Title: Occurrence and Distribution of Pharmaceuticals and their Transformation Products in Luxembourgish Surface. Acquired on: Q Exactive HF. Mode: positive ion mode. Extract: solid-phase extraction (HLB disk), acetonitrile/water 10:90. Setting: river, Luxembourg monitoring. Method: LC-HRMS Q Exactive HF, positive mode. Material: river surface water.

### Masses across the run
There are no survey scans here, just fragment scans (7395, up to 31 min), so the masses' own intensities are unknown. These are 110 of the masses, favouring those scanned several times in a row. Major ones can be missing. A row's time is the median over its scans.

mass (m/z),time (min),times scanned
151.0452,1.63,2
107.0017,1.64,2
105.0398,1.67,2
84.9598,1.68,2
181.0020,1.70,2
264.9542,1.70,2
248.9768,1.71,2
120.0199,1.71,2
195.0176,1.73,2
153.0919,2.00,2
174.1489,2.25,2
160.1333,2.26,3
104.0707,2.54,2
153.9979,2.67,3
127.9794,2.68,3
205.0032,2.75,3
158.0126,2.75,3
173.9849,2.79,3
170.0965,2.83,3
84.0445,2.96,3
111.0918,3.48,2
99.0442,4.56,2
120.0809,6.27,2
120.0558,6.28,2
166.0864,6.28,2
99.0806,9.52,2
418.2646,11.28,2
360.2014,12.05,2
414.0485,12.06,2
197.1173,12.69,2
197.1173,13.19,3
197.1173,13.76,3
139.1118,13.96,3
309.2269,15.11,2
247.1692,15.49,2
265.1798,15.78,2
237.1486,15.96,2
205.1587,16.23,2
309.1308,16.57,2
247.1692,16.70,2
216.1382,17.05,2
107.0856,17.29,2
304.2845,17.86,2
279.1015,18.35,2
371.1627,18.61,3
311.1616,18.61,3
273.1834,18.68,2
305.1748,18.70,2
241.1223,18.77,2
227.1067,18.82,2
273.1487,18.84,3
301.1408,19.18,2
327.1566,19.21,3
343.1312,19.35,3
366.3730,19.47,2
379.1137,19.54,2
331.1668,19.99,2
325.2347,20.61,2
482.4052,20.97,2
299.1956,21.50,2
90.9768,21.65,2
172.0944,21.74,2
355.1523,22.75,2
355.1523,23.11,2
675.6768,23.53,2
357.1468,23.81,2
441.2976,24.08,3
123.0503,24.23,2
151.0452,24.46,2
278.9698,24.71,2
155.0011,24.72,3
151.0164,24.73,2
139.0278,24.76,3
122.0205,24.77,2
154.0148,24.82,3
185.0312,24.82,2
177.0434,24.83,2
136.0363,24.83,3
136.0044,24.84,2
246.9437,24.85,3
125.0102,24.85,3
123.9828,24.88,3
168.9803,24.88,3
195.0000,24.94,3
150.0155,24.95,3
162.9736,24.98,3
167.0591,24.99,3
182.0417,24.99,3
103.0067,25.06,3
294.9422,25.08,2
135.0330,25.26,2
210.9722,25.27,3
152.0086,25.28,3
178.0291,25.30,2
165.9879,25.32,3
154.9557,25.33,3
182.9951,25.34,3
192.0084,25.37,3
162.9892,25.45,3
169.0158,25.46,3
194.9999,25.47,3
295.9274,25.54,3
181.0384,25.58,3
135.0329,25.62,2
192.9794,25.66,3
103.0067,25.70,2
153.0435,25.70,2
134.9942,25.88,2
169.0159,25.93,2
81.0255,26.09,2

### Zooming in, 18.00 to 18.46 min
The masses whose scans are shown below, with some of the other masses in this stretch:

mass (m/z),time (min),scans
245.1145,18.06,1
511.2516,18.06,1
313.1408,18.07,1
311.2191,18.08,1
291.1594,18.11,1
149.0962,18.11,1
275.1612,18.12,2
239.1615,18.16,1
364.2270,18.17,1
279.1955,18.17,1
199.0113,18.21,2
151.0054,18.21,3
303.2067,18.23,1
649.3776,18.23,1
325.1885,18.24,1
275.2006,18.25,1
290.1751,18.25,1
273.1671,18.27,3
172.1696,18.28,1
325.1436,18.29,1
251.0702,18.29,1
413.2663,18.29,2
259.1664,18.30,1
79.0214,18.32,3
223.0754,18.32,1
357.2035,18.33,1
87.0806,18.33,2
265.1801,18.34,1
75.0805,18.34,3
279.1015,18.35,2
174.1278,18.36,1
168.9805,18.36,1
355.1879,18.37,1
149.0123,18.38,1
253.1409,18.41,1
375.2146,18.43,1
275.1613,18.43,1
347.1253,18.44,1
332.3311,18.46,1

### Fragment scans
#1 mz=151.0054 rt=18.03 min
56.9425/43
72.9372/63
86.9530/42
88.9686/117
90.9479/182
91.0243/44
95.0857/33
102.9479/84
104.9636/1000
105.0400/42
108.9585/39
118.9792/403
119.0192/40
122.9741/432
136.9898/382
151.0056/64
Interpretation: Reads as inorganic or metal-containing ion. Confidence 0.80.

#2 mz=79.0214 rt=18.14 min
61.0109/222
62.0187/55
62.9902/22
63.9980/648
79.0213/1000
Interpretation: C2H6OS, seen as [M+H]+; assigned to Dimethyl sulfoxide, C[S+](C)[O-]. Confidence 0.90.
Annotated peaks: 61.0109: C2H5S+ (H2O lost); 79.0213: C2H7OS+ precursor
Candidates for C2H6OS [M+H]+, with the chance of each: Dimethyl sulfoxide, C[S+](C)[O-], p=0.90; something else, p=0.10

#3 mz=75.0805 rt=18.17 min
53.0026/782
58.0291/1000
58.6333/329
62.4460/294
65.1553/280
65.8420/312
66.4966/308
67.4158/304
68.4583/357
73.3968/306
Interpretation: Ion C4H11O+, likely [M+H]+ of C4H10O; structure open.

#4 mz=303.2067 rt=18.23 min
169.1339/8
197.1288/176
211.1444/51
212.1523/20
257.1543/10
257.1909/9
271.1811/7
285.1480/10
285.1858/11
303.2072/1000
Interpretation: Tentative formulas, best first: C18H27N2O2+ 0.83. The first would be C18H26N2O2 as [M+H]+. Under C18H27N2O2+: peaks explained: 257.1543 C17H21O2+, 211.1444 C11H19N2O2+, 197.1288 C10H17N2O2+, 169.1339 C9H17N2O+. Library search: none.

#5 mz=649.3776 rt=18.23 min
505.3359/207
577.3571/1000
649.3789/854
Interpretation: Ion C30H58NaO13+, likely [M+Na]+ of C30H58O13; structure open. Confidence 0.83.
Candidates for C30H58O13 [M+Na]+, with the chance of each: CCCCCCCCC(=O)OCCOCCOCCOCCOCCOCCOCCOCCOCCOCCC(=O)O, p=0.12; something else, p=0.88

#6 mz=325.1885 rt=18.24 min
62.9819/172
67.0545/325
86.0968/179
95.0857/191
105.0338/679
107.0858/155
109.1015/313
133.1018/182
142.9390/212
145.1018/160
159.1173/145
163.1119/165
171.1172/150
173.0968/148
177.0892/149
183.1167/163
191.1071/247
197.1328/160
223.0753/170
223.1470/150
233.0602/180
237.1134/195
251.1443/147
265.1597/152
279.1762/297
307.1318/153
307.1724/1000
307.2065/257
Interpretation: Fragments with one fitting formula: 171.1172 C13H15+, 159.1173 C12H15+, 145.1018 C11H13+, 133.1018 C10H13+, 109.1015 C8H13+, 107.0858 C8H11+, 95.0857 C7H11+, 86.0968 C5H12N+, 67.0545 C5H7+. Formula: undetermined. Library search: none.

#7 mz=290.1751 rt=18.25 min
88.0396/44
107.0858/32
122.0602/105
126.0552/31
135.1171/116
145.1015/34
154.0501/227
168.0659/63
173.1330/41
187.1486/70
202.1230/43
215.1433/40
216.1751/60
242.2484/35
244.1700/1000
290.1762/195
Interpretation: Composition C17H24NO3+; not identified further. Confidence 1.00.
Annotated peaks: 88.0396: C3H6NO2+; 122.0602: C7H8NO+ (C10H16O2 lost); 135.1171: C10H15+ (C7H9NO3 lost); 154.0501: C7H8NO3+ (C10H16 lost); 168.0659: C8H10NO3+ (C9H14 lost); 173.1330: C13H17+ (C4H7NO3 lost); 187.1486: C14H19+ (C3H5NO3 lost); 202.1230: C13H16NO+ (C4H8O2 lost); 216.1751: C15H22N+ (C2H2O3 lost); 244.1700: C16H22NO+ (CH2O2 lost); 290.1762: C17H24NO3+ precursor

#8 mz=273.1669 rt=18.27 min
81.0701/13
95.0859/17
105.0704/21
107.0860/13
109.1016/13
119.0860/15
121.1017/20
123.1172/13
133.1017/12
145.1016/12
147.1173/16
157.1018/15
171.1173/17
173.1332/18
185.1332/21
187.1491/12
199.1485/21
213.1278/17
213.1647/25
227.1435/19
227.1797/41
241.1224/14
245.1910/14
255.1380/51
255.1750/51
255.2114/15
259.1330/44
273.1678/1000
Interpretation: Fragments with one fitting formula: 173.1332 C13H17+, 171.1173 C13H15+, 157.1018 C12H13+, 147.1173 C11H15+, 145.1016 C11H13+, 133.1017 C10H13+, 123.1172 C9H15+, 121.1017 C9H13+, 119.0860 C9H11+, 109.1016 C8H13+, 107.0860 C8H11+, 105.0704 C8H9+, 95.0859 C7H11+, 81.0701 C6H9+. Formula: undetermined. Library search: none.

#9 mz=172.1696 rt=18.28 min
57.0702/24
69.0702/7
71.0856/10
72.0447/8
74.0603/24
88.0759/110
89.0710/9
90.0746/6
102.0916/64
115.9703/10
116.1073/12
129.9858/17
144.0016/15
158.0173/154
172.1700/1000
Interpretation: Composition C10H22NO+; not identified further. Confidence 1.00.
Annotated peaks: 57.0702: C4H9+ (C6H13NO lost); 69.0702: C5H9+ (C5H13NO lost); 71.0856: C5H11+ (C5H11NO lost); 72.0447: C3H6NO+ (C7H16 lost); 74.0603: C3H8NO+ (C7H14 lost); 88.0759: C4H10NO+ (C6H12 lost); 102.0916: C5H12NO+ (C5H10 lost); 116.1073: C6H14NO+ (C4H8 lost); 172.1700: C10H22NO+ precursor

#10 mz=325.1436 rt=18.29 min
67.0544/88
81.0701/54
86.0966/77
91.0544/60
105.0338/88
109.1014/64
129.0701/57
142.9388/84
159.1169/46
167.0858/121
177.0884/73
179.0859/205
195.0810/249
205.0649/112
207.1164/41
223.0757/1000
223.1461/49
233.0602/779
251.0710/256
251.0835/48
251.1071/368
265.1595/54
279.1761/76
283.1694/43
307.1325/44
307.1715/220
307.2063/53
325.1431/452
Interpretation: Ion C20H21O4+, likely [M+H]+ of C20H20O4; structure open. Confidence 0.82.
Annotated peaks: 67.0544: C5H7+; 81.0701: C6H9+; 91.0544: C7H7+; 105.0338: C7H5O+; 109.1014: C8H13+; 129.0701: C10H9+ (C10H12O4 lost); 159.1169: C12H15+ (C8H6O4 lost); 167.0858: C13H11+ (C7H10O4 lost); 179.0859: C14H11+ (C6H10O4 lost); 195.0810: C14H11O+ (C6H10O3 lost); 205.0649: C15H9O+ (C5H12O3 lost); 207.1164: C16H15+ (C4H6O4 lost); 223.0757: C15H11O2+ (C5H10O2 lost); 251.0710: C16H11O3+ (C4H10O lost); 251.1071: C17H15O2+ (C3H6O2 lost); 307.1325: C20H19O3+ (H2O lost); 325.1431: C20H21O4+ precursor

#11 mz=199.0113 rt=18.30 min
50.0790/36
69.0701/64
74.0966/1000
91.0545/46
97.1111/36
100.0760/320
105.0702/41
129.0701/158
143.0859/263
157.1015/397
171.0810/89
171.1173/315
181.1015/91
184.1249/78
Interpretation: Likely nickel adduct ion: NiC4H13O5+. This scan alone may not settle the call. Confidence 0.72.

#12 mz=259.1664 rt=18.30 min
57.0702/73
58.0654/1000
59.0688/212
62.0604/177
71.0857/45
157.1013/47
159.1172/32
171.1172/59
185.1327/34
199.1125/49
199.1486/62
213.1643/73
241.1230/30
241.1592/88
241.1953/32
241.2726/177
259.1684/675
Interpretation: Best ion formula, uncertain: C12H23N2O4+. The call may need more than this one scan. Confidence 0.58.
Annotated peaks: 57.0702: C4H9+; 58.0654: C3H8N+; 62.0604: C2H8NO+ (C10H15NO3 lost); 71.0857: C5H11+ (C7H12N2O4 lost); 259.1684: C12H23N2O4+ precursor

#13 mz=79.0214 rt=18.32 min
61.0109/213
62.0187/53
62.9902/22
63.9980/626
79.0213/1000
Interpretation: C2H6OS, seen as [M+H]+; assigned to Dimethyl sulfoxide, C[S+](C)[O-]. Confidence 0.90.
Annotated peaks: 61.0109: C2H5S+ (H2O lost); 79.0213: C2H7OS+ precursor
Candidates for C2H6OS [M+H]+, with the chance of each: Dimethyl sulfoxide, C[S+](C)[O-], p=0.90; something else, p=0.10

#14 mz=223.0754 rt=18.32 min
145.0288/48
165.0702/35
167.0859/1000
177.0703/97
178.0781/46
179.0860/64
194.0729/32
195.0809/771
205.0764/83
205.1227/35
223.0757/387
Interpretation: Ion C15H11O2+, likely [M+H]+ of C15H10O2; structure open. Confidence 0.73.
Annotated peaks: 145.0288: C9H5O2+ (C6H6 lost); 167.0859: C13H11+ (C2O2 lost); 177.0703: C14H9+ (CH2O2 lost); 179.0860: C14H11+ (CO2 lost); 195.0809: C14H11O+ (CO lost); 223.0757: C15H11O2+ precursor
Candidates for C15H10O2 [M+H]+, with the chance of each: benzalcoumaranone, O=C1Oc2ccccc2C1=Cc1ccccc1, p=0.26; 3-(phenylmethylene)-1-isobenzofuranone, O=C1OC(=Cc2ccccc2)c2ccccc21, p=0.07; 3-Phenylcoumarin, O=c1oc2ccccc2cc1-c1ccccc1, p=0.06; 4-phenylisochromen-1-one, O=c1occ(-c2ccccc2)c2ccccc12, p=0.03; something else, p=0.58

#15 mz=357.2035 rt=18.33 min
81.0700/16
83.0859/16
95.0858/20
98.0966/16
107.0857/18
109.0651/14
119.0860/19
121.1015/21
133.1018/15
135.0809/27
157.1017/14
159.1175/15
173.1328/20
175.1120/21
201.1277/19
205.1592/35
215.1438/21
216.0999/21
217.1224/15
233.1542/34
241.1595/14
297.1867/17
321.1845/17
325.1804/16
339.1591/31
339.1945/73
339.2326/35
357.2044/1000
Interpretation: Ion C20H30NaO4+, likely [M+Na]+ of C20H30O4; structure open. Confidence 1.00.
Annotated peaks: 81.0700: C6H9+; 83.0859: C6H11+; 95.0858: C7H11+; 107.0857: C8H11+; 109.0651: C7H9O+; 119.0860: C9H11+; 121.1015: C9H13+; 133.1018: C10H13+; 135.0809: C9H11O+; 157.1017: C12H13+; 159.1175: C12H15+ (C8H15NaO4 lost); 173.1328: C13H17+ (C7H13NaO4 lost); 175.1120: C12H15O+ (C8H15NaO3 lost); 201.1277: C14H17O+ (C6H13NaO3 lost); 205.1592: C14H21O+ (C6H9NaO3 lost); 215.1438: C15H19O+ (C5H11NaO3 lost); 217.1224: C14H17O2+ (C6H13NaO2 lost); 233.1542: C15H21O2+ (C5H9NaO2 lost); 241.1595: C17H21O+; 297.1867: C20H25O2+; 339.1945: C20H28NaO3+ (H2O lost); 357.2044: C20H30NaO4+ precursor

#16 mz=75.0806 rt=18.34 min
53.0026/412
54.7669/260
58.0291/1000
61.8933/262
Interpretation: Best ion formula, uncertain: C4H11O+.

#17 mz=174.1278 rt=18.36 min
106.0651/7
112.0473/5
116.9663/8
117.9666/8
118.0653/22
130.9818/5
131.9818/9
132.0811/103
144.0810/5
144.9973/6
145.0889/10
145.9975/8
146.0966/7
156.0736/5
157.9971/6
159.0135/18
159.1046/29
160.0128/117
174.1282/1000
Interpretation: Ion C12H16N+, likely [M+H]+ of C12H15N; structure open. Confidence 0.75.
Annotated peaks: 106.0651: C7H8N+ (C5H8 lost); 118.0653: C8H8N+ (C4H8 lost); 132.0811: C9H10N+ (C3H6 lost); 144.0810: C10H10N+ (C2H6 lost); 146.0966: C10H12N+ (C2H4 lost); 159.1046: C11H13N+•; 174.1282: C12H16N+ precursor
Candidates for C12H15N [M+H]+, with the chance of each: 2,2,4-Trimethyl-1,2-dihydroquinoline, CC1=CC(C)(C)Nc2ccccc21, p=0.25; something else, p=0.75

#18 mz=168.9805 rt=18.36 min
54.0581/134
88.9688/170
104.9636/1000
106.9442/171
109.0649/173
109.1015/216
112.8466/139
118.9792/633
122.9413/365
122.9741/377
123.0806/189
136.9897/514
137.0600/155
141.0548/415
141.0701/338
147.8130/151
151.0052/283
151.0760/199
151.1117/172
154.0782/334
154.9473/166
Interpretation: Ion C3H5O6S+, likely [M+H]+ of C3H4O6S; structure open.

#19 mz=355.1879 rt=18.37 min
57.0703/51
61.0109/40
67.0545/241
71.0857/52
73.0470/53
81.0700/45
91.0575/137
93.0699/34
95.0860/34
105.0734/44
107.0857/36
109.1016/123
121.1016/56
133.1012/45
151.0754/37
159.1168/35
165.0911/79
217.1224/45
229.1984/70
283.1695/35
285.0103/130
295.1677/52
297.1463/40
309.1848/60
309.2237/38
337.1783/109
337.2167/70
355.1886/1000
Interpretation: Ion C20H28NaO4+, likely [M+Na]+ of C20H28O4; structure open. Confidence 0.76.
Annotated peaks: 57.0703: C4H9+; 67.0545: C5H7+; 71.0857: C5H11+; 81.0700: C6H9+; 93.0699: C7H9+; 95.0860: C7H11+; 107.0857: C8H11+; 109.1016: C8H13+; 121.1016: C9H13+; 133.1012: C10H13+; 151.0754: C9H11O2+; 159.1168: C12H15+ (C8H13NaO4 lost); 165.0911: C10H13O2+ (C10H15NaO2 lost); 217.1224: C14H17O2+ (C6H11NaO2 lost); 283.1695: C19H23O2+; 295.1677: C18H24NaO2+ (C2H4O2 lost); 297.1463: C17H22NaO3+ (C3H6O lost); 337.1783: C20H26NaO3+ (H2O lost); 355.1886: C20H28NaO4+ precursor

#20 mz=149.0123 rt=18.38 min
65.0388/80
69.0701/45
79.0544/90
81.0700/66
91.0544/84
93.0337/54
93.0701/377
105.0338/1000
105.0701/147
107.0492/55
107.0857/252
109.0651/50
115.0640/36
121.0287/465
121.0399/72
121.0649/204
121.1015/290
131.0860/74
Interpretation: Formula: undetermined. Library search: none.

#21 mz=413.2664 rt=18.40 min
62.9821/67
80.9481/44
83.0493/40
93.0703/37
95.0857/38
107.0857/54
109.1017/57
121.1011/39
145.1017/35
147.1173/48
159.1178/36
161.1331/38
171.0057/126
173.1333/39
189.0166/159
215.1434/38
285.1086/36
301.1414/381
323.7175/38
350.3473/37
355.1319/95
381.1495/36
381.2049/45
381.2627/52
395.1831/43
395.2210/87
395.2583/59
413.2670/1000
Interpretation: [M+Na]+ of C24H38O4; a weak lead is Diisooctyl phthalate, CC(C)CCCCCOC(=O)c1ccccc1C(=O)OCCCCCC(C)C or something close to it. Confidence 0.56. Class: Benzene and substituted derivatives.
Annotated peaks: 83.0493: C5H7O+; 93.0703: C7H9+; 95.0857: C7H11+; 107.0857: C8H11+; 109.1017: C8H13+; 121.1011: C9H13+; 145.1017: C11H13+; 147.1173: C11H15+; 159.1178: C12H15+; 161.1331: C12H17+; 173.1333: C13H17+; 189.0166: C8H6NaO4+; 215.1434: C15H19O+ (C9H19NaO3 lost); 301.1414: C16H22NaO4+ (C8H16 lost); 395.2583: C24H36NaO3+ (H2O lost); 413.2670: C24H38NaO4+ precursor
Candidates for C24H38O4 [M+Na]+, with the chance of each: Diisooctyl phthalate, CC(C)CCCCCOC(=O)c1ccccc1C(=O)OCCCCCC(C)C, p=0.26; Dioctyl Phthalate, CCCCCCCCOC(=O)c1ccccc1C(=O)OCCCCCCCC, p=0.19; CCCCCCC(C)OC(=O)c1ccccc1C(=O)OC(C)CCCCCC, p=0.08; something else, p=0.47

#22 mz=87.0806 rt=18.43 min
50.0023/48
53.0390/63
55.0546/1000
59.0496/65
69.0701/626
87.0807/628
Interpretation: Ion C5H11O+, likely [M+H]+ of C5H10O; structure open. Confidence 0.99.
Annotated peaks: 53.0390: C4H5+; 55.0546: C4H7+ (CH4O lost); 59.0496: C3H7O+ (C2H4 lost); 69.0701: C5H9+ (H2O lost); 87.0807: C5H11O+ precursor
Candidates for C5H10O [M+H]+, with the chance of each: Pentanal, CCCCC=O, p=0.06; 2-Pentanone, CCCC(C)=O, p=0.05; Isovaleraldehyde, CC(C)CC=O, p=0.05; something else, p=0.84

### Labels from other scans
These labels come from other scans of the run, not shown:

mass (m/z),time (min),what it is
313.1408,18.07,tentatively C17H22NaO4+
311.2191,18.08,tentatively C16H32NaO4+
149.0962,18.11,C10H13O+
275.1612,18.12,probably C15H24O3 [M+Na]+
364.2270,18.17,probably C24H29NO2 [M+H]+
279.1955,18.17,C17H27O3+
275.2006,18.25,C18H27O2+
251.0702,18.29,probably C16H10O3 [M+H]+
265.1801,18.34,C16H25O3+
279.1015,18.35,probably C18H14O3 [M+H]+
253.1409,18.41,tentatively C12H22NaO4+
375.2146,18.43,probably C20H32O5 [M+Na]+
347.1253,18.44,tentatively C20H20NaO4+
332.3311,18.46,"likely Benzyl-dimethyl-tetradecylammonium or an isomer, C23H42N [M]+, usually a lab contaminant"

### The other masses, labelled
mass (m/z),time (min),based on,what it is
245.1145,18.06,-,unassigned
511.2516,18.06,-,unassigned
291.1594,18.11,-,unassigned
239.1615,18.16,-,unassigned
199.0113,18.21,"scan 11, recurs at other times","probably a nickel adduct ion (perhaps background, or a peak's tail)"
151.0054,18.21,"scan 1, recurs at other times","probably an inorganic or metal-containing ion (perhaps background, or a peak's tail)"
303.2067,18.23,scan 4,unassigned
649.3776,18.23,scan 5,probably C30H58O13 [M+Na]+
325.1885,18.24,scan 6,unassigned
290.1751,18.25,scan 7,C17H24NO3+
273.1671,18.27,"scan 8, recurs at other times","unassigned (perhaps background, or a peak's tail)"
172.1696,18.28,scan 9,C10H22NO+
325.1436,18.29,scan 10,probably C20H20O4 [M+H]+
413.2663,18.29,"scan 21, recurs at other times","tentatively Diisooctyl phthalate or an isomer, C24H38O4 [M+Na]+, usually a lab contaminant (perhaps background, or a peak's tail)"
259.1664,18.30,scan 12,tentatively C12H23N2O4+
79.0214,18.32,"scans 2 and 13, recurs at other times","Dimethyl sulfoxide, C2H6OS [M+H]+, usually a lab contaminant (perhaps background, or a peak's tail)"
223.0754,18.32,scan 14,probably C15H10O2 [M+H]+
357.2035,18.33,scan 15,probably C20H30O4 [M+Na]+
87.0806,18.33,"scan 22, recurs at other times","probably C5H10O [M+H]+ (perhaps background, or a peak's tail)"
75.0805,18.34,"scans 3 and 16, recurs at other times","probably C4H10O [M+H]+ (perhaps background, or a peak's tail)"
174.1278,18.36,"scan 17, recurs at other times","probably C12H15N [M+H]+ (perhaps background, or a peak's tail)"
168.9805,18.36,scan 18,probably C3H4O6S [M+H]+
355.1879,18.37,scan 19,probably C20H28O4 [M+Na]+
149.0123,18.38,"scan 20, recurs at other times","unassigned (perhaps background, or a peak's tail)"
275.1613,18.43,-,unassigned